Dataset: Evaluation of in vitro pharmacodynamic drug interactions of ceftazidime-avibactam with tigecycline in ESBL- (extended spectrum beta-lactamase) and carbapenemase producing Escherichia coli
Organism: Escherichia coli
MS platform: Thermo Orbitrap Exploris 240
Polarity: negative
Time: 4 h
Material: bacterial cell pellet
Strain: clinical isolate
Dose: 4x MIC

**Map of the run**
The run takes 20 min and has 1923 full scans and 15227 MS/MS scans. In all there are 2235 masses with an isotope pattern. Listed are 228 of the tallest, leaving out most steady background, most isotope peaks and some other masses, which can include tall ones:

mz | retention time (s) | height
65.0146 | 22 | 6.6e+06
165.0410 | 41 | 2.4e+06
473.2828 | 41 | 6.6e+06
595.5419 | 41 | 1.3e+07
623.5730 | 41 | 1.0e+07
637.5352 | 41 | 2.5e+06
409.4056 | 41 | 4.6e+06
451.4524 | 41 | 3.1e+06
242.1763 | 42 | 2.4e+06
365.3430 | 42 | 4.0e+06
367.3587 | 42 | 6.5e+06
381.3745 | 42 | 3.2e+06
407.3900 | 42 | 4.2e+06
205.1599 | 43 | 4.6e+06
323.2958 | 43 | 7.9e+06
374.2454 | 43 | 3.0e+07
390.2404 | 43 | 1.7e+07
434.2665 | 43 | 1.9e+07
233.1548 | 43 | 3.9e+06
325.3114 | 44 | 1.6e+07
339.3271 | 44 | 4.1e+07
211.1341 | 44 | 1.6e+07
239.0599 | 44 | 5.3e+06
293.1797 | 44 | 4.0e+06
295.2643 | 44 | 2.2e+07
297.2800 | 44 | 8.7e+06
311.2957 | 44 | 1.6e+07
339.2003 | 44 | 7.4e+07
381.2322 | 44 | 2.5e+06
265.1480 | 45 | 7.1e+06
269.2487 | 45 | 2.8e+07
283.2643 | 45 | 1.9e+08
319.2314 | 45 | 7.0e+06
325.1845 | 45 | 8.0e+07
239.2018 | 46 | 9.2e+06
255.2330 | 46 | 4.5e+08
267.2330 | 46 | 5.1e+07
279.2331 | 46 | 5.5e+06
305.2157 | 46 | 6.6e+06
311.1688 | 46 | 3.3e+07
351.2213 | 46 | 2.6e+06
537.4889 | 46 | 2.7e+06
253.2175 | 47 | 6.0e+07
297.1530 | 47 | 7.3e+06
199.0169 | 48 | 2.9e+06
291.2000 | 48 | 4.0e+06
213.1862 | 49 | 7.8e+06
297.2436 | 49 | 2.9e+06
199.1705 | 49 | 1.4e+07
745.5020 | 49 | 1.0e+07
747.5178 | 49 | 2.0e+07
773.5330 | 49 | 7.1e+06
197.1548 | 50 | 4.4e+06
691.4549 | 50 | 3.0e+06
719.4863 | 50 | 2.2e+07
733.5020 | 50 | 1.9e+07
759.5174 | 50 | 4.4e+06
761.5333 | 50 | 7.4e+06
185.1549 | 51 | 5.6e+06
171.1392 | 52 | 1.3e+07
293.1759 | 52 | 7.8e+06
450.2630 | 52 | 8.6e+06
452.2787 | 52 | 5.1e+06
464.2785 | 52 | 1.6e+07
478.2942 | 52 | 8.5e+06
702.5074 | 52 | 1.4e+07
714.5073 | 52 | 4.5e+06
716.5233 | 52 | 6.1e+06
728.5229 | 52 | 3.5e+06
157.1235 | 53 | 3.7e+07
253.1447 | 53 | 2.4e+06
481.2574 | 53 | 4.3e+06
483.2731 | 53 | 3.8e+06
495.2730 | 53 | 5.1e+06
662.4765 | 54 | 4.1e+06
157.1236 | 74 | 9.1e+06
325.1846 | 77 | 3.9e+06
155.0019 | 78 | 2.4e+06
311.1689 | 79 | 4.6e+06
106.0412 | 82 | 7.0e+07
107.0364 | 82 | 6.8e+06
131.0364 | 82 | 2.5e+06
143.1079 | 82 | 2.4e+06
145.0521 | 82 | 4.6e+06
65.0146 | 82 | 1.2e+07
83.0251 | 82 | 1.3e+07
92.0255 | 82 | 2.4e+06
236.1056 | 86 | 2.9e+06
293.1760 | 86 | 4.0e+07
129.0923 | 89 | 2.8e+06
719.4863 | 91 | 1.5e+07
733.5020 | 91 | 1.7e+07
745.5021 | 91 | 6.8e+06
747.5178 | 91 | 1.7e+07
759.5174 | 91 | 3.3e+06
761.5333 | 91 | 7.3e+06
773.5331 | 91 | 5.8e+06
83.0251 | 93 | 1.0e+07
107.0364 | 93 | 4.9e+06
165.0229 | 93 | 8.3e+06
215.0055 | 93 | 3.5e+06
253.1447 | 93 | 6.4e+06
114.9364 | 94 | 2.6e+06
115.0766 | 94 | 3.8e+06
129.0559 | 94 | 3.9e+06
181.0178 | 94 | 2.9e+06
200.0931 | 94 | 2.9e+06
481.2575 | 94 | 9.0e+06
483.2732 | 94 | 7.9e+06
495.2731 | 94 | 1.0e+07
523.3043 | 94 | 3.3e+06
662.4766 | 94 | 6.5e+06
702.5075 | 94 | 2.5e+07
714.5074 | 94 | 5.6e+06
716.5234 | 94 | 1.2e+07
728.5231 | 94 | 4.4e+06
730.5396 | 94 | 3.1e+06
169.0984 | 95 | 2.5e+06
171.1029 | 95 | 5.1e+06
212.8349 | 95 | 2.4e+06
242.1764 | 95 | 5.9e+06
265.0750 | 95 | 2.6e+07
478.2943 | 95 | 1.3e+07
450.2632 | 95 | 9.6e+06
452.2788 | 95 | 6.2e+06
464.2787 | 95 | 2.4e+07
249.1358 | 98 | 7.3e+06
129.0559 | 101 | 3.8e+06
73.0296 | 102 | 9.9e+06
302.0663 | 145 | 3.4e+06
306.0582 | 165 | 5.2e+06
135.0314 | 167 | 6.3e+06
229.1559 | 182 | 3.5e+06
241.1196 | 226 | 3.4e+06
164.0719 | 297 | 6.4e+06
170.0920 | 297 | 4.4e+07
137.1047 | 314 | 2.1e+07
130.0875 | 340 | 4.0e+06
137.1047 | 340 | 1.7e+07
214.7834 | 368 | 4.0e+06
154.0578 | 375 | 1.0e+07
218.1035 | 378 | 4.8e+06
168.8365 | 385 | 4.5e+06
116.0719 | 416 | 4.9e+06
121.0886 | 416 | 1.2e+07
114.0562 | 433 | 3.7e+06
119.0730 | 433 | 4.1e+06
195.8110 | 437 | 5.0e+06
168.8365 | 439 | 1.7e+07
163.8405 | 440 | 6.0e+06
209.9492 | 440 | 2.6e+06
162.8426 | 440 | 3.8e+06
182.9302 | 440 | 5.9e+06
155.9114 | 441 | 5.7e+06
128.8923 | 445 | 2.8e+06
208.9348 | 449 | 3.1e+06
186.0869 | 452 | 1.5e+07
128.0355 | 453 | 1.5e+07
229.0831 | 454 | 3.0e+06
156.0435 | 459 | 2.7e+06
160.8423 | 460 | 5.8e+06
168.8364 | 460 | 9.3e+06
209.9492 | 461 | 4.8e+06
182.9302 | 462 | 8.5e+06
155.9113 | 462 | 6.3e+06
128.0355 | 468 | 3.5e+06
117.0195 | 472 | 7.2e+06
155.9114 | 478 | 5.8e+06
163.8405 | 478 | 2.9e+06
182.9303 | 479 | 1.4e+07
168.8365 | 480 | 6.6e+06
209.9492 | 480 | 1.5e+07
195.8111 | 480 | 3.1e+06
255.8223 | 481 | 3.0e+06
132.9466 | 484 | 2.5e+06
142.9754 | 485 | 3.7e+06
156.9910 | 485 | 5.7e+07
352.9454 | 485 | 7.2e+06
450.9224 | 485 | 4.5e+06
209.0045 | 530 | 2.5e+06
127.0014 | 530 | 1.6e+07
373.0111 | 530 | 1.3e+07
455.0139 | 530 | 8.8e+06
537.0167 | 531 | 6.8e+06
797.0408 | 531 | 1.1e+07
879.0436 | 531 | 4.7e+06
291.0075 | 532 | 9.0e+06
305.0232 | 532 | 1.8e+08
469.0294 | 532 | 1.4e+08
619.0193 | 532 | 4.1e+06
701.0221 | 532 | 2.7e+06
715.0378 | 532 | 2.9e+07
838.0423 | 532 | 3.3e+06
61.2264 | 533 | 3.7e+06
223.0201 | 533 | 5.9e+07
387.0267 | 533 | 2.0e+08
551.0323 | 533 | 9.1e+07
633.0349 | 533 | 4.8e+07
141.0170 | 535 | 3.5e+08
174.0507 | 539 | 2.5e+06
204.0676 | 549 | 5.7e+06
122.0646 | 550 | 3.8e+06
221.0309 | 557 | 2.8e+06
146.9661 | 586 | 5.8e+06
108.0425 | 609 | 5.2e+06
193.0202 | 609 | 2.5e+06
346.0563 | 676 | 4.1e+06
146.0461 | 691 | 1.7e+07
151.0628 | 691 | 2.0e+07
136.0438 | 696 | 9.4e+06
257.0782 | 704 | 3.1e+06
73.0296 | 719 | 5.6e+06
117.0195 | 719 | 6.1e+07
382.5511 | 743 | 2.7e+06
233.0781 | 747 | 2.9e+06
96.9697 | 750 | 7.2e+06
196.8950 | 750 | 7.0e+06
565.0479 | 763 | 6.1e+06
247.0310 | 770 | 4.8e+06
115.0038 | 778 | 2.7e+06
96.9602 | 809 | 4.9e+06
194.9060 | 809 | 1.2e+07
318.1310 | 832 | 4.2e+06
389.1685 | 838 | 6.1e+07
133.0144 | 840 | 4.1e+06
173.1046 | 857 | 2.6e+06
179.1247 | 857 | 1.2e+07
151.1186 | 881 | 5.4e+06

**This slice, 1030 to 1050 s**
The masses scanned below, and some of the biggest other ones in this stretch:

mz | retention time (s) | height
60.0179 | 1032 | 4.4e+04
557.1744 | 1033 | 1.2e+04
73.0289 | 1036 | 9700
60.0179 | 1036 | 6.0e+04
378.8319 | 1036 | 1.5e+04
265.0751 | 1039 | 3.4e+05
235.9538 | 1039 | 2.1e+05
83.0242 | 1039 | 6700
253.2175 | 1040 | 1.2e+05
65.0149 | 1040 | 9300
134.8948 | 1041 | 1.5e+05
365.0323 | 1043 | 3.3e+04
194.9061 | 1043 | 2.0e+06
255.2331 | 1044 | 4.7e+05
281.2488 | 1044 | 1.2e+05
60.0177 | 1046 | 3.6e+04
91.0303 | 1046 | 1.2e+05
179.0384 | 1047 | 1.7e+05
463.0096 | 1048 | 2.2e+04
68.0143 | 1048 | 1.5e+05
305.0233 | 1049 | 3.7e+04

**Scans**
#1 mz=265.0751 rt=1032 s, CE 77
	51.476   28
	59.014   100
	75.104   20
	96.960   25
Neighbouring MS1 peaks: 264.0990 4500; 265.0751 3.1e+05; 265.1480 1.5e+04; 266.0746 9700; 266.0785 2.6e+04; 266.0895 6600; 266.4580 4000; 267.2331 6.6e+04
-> Ion C10H17O6S-, likely [M-H]- of C10H18O6S; structure open. Confidence 0.72.
Peak assignments:
- 96.960 HO4S-
- 59.014 C2H3O2-

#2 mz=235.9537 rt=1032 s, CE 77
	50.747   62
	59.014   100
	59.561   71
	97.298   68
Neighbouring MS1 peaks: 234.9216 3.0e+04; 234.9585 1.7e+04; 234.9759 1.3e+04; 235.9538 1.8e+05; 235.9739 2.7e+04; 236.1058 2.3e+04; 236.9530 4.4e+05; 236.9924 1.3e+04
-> Reads as inorganic or metal-containing ion. This scan alone may not settle the call. Confidence 0.78.

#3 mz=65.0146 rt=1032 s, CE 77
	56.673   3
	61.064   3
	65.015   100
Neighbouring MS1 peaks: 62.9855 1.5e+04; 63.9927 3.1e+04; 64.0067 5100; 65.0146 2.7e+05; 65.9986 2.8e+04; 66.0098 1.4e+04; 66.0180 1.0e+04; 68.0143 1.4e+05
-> Composition C3HN2-; not identified further. This scan alone may not settle the call.

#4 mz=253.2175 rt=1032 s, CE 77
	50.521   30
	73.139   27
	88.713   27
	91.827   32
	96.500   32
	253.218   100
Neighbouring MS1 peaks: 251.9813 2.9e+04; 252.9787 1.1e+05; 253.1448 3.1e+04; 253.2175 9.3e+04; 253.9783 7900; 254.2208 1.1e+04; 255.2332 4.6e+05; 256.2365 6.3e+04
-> Composition C16H29O2-; not identified further. This scan alone may not settle the call. Some main peaks are unassigned, so the spectrum may be mixed. The spectrum may be mixed.

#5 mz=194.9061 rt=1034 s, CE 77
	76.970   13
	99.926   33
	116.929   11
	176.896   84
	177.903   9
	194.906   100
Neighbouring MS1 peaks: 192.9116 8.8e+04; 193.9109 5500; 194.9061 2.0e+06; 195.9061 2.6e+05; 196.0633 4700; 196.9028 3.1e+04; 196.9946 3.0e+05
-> Reads as inorganic or metal-containing ion. Confidence 0.80.

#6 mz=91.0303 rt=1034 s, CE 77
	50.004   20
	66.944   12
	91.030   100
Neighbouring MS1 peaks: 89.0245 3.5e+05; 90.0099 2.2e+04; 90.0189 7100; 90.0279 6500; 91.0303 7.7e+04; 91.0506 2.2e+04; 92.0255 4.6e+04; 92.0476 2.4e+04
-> Ion C5H3N2-, likely [M-H]- of C5H4N2; structure open. This scan alone may not settle the call. Confidence 0.74.
Peak assignments:
- 91.030 C5H3N2- (precursor)
- 50.004 C3N- (C2H3N lost)
Candidates for C5H4N2 [M-H]-, with the chance of each:
- Pyrrole-2-carbonitrile, N#Cc1ccc[nH]1, p=30%
- 1H-pyrrole-3-carbonitrile, N#Cc1cc[nH]c1, p=5%
- something else, p=65%

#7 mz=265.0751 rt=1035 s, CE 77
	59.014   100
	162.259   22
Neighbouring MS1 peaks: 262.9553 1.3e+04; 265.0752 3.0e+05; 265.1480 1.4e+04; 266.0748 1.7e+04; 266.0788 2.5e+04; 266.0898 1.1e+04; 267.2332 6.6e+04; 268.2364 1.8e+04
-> Ion formula probably C10H17O6S-. This scan alone may not settle the call. Confidence 0.89.
Peak assignments:
- 59.014 C2H3O2-

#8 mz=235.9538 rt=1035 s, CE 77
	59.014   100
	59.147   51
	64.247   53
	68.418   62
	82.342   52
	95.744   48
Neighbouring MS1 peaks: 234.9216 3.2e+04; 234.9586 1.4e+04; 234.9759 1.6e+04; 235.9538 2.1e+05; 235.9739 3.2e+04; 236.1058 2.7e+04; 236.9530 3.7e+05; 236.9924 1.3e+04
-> Reads as inorganic or metal-containing ion. This scan alone may not settle the call. Confidence 0.78.

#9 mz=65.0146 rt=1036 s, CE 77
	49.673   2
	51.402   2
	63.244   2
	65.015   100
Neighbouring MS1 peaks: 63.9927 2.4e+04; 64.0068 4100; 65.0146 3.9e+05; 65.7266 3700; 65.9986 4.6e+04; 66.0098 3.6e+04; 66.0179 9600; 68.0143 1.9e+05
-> Ion formula probably C3HN2-. This scan alone may not settle the call.

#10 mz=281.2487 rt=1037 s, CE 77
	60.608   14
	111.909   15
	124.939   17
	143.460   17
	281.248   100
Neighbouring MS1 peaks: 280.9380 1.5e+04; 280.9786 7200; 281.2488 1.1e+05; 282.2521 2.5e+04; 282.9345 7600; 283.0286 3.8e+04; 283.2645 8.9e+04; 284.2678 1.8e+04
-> Ion formula probably C18H33O2-. This scan alone may not settle the call.

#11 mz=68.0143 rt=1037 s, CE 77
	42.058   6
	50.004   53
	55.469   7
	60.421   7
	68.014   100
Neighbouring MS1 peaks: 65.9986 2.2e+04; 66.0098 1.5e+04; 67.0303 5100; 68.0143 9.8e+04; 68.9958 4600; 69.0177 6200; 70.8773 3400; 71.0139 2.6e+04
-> Ion C3H2NO-, likely [M-H]- of C3H3NO; structure open. This scan alone may not settle the call. Confidence 0.84.
Peak assignments:
- 68.014 C3H2NO- (precursor)
- 50.004 C3N- (H2O lost)

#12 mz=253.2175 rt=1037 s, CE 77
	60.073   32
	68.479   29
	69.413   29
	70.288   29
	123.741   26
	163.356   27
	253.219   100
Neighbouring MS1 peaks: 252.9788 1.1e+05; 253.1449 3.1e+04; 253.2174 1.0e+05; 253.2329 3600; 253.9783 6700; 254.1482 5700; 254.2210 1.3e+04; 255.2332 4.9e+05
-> Ion formula probably C16H29O2-. This scan alone may not settle the call. Some main peaks are unassigned, so the spectrum may be mixed. The spectrum may be mixed.

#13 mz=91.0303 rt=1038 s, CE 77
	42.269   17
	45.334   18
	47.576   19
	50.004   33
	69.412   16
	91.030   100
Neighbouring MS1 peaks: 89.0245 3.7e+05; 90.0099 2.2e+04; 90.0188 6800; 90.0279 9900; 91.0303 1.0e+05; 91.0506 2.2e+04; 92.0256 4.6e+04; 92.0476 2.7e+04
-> Composition C5H3N2-; not identified further. This scan alone may not settle the call.

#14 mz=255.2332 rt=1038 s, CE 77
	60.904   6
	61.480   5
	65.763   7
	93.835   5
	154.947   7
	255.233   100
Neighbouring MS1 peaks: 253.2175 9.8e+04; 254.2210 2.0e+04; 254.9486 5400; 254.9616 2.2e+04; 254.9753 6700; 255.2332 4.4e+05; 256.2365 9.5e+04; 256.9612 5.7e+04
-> Composition C16H31O2-; not identified further. This scan alone may not settle the call.

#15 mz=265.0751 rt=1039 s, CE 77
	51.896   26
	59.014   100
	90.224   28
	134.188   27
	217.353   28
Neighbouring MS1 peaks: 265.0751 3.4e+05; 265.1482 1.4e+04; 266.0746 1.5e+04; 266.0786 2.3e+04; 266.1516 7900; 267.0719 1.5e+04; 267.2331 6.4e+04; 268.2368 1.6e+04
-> Ion formula probably C10H17O6S-. Some main peaks are unassigned, so the spectrum may be mixed.

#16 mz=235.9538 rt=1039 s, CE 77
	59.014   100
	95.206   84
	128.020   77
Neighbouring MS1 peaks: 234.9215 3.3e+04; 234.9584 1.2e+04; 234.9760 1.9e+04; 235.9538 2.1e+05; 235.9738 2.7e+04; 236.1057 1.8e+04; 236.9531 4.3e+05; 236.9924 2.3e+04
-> Reads as inorganic or metal-containing ion. This scan alone may not settle the call. Confidence 0.78.

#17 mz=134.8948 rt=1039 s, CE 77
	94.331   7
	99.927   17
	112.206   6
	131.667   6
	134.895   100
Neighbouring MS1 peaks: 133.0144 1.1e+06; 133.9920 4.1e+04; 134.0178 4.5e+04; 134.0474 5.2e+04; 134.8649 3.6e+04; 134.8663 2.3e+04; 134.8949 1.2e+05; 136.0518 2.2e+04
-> Reads as inorganic or metal-containing ion. This scan alone may not settle the call. Confidence 0.78.

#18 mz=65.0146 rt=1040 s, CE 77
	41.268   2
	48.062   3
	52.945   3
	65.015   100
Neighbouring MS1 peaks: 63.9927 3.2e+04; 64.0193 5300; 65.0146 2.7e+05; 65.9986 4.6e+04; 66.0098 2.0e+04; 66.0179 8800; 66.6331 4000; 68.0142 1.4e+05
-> Ion formula probably C3HN2-. This scan alone may not settle the call.

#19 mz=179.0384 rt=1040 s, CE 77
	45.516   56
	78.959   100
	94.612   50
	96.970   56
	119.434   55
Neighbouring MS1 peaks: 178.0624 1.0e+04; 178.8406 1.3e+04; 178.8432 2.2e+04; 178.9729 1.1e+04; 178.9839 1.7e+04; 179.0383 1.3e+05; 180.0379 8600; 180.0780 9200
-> Ion formula probably C6H11O4S-. This scan alone may not settle the call. Some main peaks are unassigned, so the spectrum may be mixed.

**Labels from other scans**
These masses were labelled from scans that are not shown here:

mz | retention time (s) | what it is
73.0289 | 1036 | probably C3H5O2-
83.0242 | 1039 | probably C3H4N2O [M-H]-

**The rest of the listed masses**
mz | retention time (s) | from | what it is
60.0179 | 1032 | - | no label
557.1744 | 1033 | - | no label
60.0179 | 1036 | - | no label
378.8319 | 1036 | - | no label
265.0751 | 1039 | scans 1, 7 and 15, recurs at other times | probably C10H18O6S [M-H]- (perhaps background, or a peak's tail)
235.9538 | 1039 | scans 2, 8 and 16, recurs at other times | probably an inorganic or metal-containing ion (perhaps background, or a peak's tail)
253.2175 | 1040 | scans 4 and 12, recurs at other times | probably C16H29O2- (the spectrum may be mixed) (perhaps background, or a peak's tail)
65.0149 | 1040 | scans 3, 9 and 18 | probably C3HN2-
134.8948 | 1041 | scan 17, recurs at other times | probably an inorganic or metal-containing ion (perhaps background, or a peak's tail)
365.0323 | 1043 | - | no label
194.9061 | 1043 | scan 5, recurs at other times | probably an inorganic or metal-containing ion (perhaps background, or a peak's tail)
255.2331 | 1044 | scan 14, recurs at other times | probably C16H31O2- (perhaps background, or a peak's tail)
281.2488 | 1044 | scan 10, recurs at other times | tentatively C18H33O2- (perhaps background, or a peak's tail)
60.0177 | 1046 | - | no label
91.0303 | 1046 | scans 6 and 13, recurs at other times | probably C5H4N2 [M-H]- (perhaps background, or a peak's tail)
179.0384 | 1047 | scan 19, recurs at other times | tentatively C6H11O4S- (the spectrum may be mixed) (perhaps background, or a peak's tail)
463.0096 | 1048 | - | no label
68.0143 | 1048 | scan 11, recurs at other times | probably C3H3NO [M-H]- (perhaps background, or a peak's tail)
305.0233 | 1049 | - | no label